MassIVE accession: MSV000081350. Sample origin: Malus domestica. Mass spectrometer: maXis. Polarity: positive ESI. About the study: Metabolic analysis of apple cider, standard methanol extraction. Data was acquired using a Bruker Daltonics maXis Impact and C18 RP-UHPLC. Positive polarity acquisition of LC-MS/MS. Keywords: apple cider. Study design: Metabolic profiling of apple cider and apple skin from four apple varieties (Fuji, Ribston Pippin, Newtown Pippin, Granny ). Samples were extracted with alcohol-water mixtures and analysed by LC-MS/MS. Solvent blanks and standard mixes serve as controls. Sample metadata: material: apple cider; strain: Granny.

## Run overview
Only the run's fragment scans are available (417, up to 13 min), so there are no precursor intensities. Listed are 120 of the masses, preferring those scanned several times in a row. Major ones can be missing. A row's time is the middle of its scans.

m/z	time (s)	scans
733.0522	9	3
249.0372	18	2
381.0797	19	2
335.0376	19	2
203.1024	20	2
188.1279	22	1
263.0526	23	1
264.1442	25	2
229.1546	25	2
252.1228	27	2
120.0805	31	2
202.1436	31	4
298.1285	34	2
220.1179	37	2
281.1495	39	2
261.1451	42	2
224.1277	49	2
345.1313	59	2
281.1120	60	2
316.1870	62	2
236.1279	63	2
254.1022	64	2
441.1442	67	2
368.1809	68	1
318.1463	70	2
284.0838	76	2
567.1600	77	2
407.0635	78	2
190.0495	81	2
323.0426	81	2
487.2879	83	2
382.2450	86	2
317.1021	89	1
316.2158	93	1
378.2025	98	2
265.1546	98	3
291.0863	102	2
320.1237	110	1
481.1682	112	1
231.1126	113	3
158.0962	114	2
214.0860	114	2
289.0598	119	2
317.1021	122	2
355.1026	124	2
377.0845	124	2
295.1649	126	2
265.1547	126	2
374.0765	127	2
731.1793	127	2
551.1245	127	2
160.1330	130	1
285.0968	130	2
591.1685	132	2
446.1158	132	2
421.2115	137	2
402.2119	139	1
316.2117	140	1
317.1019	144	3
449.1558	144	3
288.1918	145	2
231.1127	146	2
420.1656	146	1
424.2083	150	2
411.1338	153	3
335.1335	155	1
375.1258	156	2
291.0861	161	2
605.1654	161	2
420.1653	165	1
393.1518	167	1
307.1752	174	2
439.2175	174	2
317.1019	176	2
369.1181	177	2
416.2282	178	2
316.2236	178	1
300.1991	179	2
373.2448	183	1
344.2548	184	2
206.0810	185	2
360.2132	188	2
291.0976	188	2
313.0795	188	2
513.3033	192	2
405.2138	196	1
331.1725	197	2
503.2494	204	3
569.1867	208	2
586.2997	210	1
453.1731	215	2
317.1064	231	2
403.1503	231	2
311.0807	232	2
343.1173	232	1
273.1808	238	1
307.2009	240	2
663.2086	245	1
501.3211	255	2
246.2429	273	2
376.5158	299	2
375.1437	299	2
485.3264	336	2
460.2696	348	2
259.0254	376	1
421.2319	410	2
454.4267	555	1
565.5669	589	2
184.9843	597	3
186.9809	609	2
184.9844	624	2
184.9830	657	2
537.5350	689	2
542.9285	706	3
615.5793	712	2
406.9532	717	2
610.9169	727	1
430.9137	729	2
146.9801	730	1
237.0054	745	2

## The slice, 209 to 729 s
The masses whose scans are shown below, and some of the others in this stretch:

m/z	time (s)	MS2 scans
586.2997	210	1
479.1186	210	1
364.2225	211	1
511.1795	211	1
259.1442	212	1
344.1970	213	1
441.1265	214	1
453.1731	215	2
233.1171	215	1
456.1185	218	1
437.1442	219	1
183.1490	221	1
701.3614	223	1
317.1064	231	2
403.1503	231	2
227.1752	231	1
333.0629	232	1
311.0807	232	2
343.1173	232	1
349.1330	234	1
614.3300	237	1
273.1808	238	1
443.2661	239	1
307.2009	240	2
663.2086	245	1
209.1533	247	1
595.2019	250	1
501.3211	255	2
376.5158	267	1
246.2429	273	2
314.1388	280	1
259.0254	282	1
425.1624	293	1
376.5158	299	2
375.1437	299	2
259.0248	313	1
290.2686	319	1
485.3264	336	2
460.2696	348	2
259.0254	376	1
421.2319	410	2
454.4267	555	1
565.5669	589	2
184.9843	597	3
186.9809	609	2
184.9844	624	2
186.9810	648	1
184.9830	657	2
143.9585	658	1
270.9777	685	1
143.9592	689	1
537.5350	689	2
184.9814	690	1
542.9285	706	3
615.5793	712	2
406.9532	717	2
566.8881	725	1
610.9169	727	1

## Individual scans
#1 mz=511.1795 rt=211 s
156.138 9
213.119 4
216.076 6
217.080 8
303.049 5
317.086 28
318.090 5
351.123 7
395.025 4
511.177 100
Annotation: C22H32NaO12+; most likely C22H32O12 as [M+Na]+. No structure assigned. This scan alone may not settle the call. Confidence 0.92.
Annotated peaks:
511.177 C22H32NaO12+ precursor
351.123 C21H19O5+
317.086 C13H17O9+
216.076 C11H13NaO3+•

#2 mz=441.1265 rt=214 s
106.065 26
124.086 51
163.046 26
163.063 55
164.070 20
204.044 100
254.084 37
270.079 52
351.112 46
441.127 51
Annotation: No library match. Formula: undetermined. Small ions: 124.086 C6H10N3+, 106.065 C7H8N+.

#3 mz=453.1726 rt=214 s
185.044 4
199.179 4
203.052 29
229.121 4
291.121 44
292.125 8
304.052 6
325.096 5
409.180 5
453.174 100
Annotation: C20H30NaO10+; most likely C20H30O10 as [M+Na]+. No structure assigned.

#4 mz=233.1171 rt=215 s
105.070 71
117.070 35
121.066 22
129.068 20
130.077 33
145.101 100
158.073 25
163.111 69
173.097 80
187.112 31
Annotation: C14H17O3+; most likely C14H16O3 as [M+H]+. No structure assigned. Confidence 0.78.
Annotated peaks:
187.112 C13H15O+ (loss of CH2O2)
173.097 C12H13O+ (loss of C2H4O2)
163.111 C11H15O+ (loss of C3H2O2)
158.073 C11H10O+•
145.101 C11H13+ (loss of C3H4O3)
130.077 C10H10+•
117.070 C9H9+
105.070 C8H9+

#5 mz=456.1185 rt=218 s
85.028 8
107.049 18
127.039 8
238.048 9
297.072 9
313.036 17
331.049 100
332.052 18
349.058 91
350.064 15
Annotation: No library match. Formula: undetermined. Small ions: 127.039 C6H7O3+, 107.049 C7H7O+, 85.028 C4H5O2+.

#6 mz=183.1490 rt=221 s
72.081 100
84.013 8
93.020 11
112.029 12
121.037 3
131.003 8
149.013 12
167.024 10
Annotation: Best ion formula, uncertain: C10H19N2O+. Confidence 0.79.
Annotated peaks:
72.081 C4H10N+

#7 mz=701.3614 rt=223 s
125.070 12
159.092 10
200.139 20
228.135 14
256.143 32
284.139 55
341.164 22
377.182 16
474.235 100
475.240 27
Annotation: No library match. Tentative formulas, best first: C39H47F2N6O4+ 0.34; C36H48F3N6O5+ 0.13. Small ions: 125.070 C6H9N2O+.

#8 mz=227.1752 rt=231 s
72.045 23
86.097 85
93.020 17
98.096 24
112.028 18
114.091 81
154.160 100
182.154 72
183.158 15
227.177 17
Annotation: Best ion formula, uncertain: C12H23N2O2+. This spectrum alone may not be enough to confirm it. Confidence 0.77.
Annotated peaks:
227.177 C12H23N2O2+ precursor
182.154 C11H20NO+ (loss of CH3NO)
154.160 C10H20N+ (loss of C2H3NO2)
114.091 C6H12NO+
98.096 C6H12N+
93.020 C5H3NO+•
86.097 C5H12N+
72.045 C3H6NO+

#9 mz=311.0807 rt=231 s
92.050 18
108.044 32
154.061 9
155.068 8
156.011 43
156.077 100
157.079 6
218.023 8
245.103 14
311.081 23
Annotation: Likely Sulfadimethoxine, COc1cc(NS(=O)(=O)c2ccc(N)cc2)nc(OC)n1 (C12H14N4O4S, [M+H]+). Confidence 0.79. Class: Benzene and substituted derivatives.
Structure candidates for C12H14N4O4S [M+H]+, most likely first:
Sulfadimethoxine, COc1cc(NS(=O)(=O)c2ccc(N)cc2)nc(OC)n1 (0.79)
sulphamoprine, COc1cc(OC)nc(NS(=O)(=O)c2ccc(N)cc2)n1 (0.09)
Sulfadoxine, COc1ncnc(NS(=O)(=O)c2ccc(N)cc2)c1OC (0.05)
something else (0.07)
Annotated peaks:
311.081 C12H15N4O4S+ precursor
245.103 C12H13N4O2+ (loss of H2O2S)
218.023 C6H8N3O4S+ from *S(=O)(=O)Nc1cc(OC)nc(OC)n1
156.077 C6H10N3O2+ from *Nc1cc(OC)nc(OC)n1
156.011 C6H6NO2S+ from *S(=O)(=O)c1ccc(N)cc1
154.061 C6H8N3O2+ from *Nc1cc(OC)nc(OC)n1
108.044 C6H6NO+
92.050 C6H6N+ from *c1ccc(N)cc1

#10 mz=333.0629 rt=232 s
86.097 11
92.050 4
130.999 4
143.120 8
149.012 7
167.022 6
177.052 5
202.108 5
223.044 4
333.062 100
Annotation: Appears at about the same time as scan 9, and together they fit one molecule, C12H14N4O4S, as [M+H]+ there and [M+Na]+ here. The ion is then C12H14N4NaO4S+.
Annotated peaks:
333.062 C12H14N4NaO4S+ precursor
223.044 C6H8N4NaO4+
177.052 C8H10NaO3+
92.050 C6H6N+

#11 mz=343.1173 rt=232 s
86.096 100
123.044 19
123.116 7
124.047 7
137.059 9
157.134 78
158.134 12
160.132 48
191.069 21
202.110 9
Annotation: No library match. Formula: undetermined. Small ions: 123.116 C9H15+, 123.044 C7H7O2+, 86.096 C5H12N+.

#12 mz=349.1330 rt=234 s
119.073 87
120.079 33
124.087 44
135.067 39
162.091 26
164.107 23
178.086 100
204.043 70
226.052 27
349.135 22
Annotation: [M+H]+ of C16H20N4O3S; a weak lead is Cc1cc(C)nc(NS(=O)(=O)c2ccc(NC(=O)C(C)C)cc2)n1 or something close to it. Confidence 0.51.
Annotated peaks:
349.135 C16H21N4O3S+ precursor
226.052 C8H10N4O2S+•
178.086 C10H12NO2+
164.107 C10H14NO+
162.091 C10H12NO+
135.067 C6H7N4+
124.087 C6H10N3+
119.073 C8H9N+•

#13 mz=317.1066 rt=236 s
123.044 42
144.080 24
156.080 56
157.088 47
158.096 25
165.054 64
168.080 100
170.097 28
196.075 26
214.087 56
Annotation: Probably not a sample metabolite as such: calcium adduct ion, CaC14H19N3O3+. Confidence 0.57.

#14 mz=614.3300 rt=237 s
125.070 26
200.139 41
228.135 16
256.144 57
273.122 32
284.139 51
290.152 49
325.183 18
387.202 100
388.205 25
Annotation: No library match. Formula: undetermined.

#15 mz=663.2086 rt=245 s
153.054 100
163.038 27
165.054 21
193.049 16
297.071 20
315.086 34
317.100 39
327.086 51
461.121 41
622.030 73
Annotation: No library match. Formula: undetermined. Small ions: 153.054 C8H9O3+.

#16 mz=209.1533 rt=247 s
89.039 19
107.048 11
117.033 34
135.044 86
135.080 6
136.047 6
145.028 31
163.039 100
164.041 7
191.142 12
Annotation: Ion formula C13H21O2+; adduct and structure open. This scan alone may not settle the call. Some main peaks are unassigned, so the spectrum may be mixed.

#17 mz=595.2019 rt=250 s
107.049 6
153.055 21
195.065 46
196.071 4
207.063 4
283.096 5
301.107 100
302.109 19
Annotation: Best ion formula, uncertain: C28H35O14+. Confidence 0.84.
Annotated peaks:
301.107 C17H17O5+
283.096 C17H15O4+
195.065 C10H11O4+
153.055 C8H9O3+
107.049 C7H7O+

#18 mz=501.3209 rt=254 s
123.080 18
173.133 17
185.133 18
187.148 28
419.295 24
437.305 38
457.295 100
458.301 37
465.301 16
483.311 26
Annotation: C30H45O6+; most likely C30H44O6 as [M+H]+. No structure assigned. Confidence 0.78.
Annotated peaks:
483.311 C30H43O5+ (loss of H2O)
457.295 C28H41O5+ (loss of C2H4O)
437.305 C29H41O3+ (loss of CH2O2 + H2O)
419.295 C29H39O2+
187.148 C14H19+
185.133 C14H17+
173.133 C13H17+
123.080 C8H11O+

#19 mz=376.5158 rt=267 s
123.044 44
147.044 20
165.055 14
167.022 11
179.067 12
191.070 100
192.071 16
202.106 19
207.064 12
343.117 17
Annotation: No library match. Formula: undetermined. Small ions: 123.044 C7H7O2+.

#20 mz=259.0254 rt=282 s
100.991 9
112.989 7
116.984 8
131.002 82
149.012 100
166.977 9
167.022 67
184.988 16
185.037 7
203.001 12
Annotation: Reads as metal adduct ion. Confidence 0.82.

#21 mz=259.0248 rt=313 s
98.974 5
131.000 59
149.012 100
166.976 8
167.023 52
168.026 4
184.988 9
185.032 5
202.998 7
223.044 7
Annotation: Reads as metal adduct ion. Confidence 0.82.

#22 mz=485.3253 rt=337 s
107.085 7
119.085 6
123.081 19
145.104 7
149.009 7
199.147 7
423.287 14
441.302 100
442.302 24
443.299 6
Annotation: Ion formula C30H45O5+; adduct and structure open. This scan alone may not settle the call.

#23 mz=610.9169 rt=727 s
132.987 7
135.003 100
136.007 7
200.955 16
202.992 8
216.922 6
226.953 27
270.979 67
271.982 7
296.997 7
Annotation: Reads as inorganic or metal-containing ion. Confidence 0.80.

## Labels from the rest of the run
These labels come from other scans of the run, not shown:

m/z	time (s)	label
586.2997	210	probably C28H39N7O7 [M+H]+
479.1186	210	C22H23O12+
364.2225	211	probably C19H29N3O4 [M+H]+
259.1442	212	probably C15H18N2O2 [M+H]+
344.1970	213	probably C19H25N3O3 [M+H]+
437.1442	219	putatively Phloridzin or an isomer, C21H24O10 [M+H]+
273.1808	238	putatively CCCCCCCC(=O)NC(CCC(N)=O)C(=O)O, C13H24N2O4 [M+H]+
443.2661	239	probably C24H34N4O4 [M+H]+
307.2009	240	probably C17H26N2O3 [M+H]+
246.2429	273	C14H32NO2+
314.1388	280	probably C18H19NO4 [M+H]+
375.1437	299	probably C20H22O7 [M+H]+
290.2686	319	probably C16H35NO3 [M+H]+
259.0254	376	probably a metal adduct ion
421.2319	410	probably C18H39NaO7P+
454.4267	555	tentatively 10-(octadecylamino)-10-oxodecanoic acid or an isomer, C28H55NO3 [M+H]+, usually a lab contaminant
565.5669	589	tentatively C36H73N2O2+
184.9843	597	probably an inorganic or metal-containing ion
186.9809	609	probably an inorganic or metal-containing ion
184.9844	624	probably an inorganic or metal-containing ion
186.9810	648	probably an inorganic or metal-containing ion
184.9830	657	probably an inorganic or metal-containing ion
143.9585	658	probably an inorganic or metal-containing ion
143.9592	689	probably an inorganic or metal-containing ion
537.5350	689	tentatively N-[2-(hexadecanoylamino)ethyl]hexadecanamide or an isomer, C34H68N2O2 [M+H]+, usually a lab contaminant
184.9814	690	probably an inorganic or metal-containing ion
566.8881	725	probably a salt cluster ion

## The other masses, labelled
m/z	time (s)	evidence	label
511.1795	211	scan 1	probably C22H32O12 [M+Na]+
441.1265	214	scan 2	no label
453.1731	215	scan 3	probably C20H30O10 [M+Na]+
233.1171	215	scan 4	probably C14H16O3 [M+H]+
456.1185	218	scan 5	no label
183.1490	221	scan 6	tentatively C10H19N2O+
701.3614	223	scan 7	no label
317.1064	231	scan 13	probably a calcium adduct ion
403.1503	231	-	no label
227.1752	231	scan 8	tentatively C12H23N2O2+
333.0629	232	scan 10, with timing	probably [M+Na]+ of the molecule that gives 311.0807 (likely Sulfadimethoxine), often an added standard
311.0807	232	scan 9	likely Sulfadimethoxine, C12H14N4O4S [M+H]+, often an added standard
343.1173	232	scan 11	no label
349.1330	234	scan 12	tentatively Cc1cc(C)nc(NS(=O)(=O)c2ccc(NC(=O)C(C)C)cc2)n1 or an isomer, C16H20N4O3S [M+H]+
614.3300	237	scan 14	no label
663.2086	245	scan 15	no label
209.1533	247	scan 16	probably C13H21O2+ (the spectrum may be mixed)
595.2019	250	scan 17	tentatively C28H35O14+
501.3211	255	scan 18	probably C30H44O6 [M+H]+
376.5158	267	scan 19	no label
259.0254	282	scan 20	probably a metal adduct ion
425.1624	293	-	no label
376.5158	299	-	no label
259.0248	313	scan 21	probably a metal adduct ion
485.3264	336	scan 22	probably C30H45O5+
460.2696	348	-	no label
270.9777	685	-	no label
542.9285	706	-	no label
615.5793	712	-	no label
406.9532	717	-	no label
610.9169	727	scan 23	probably an inorganic or metal-containing ion

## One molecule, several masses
- At 232 s, 2 masses probably come from one molecule, likely Sulfadimethoxine (C12H14N4O4S), often an added standard: 311.0807 [M+H]+ and 333.0629 [M+Na]+.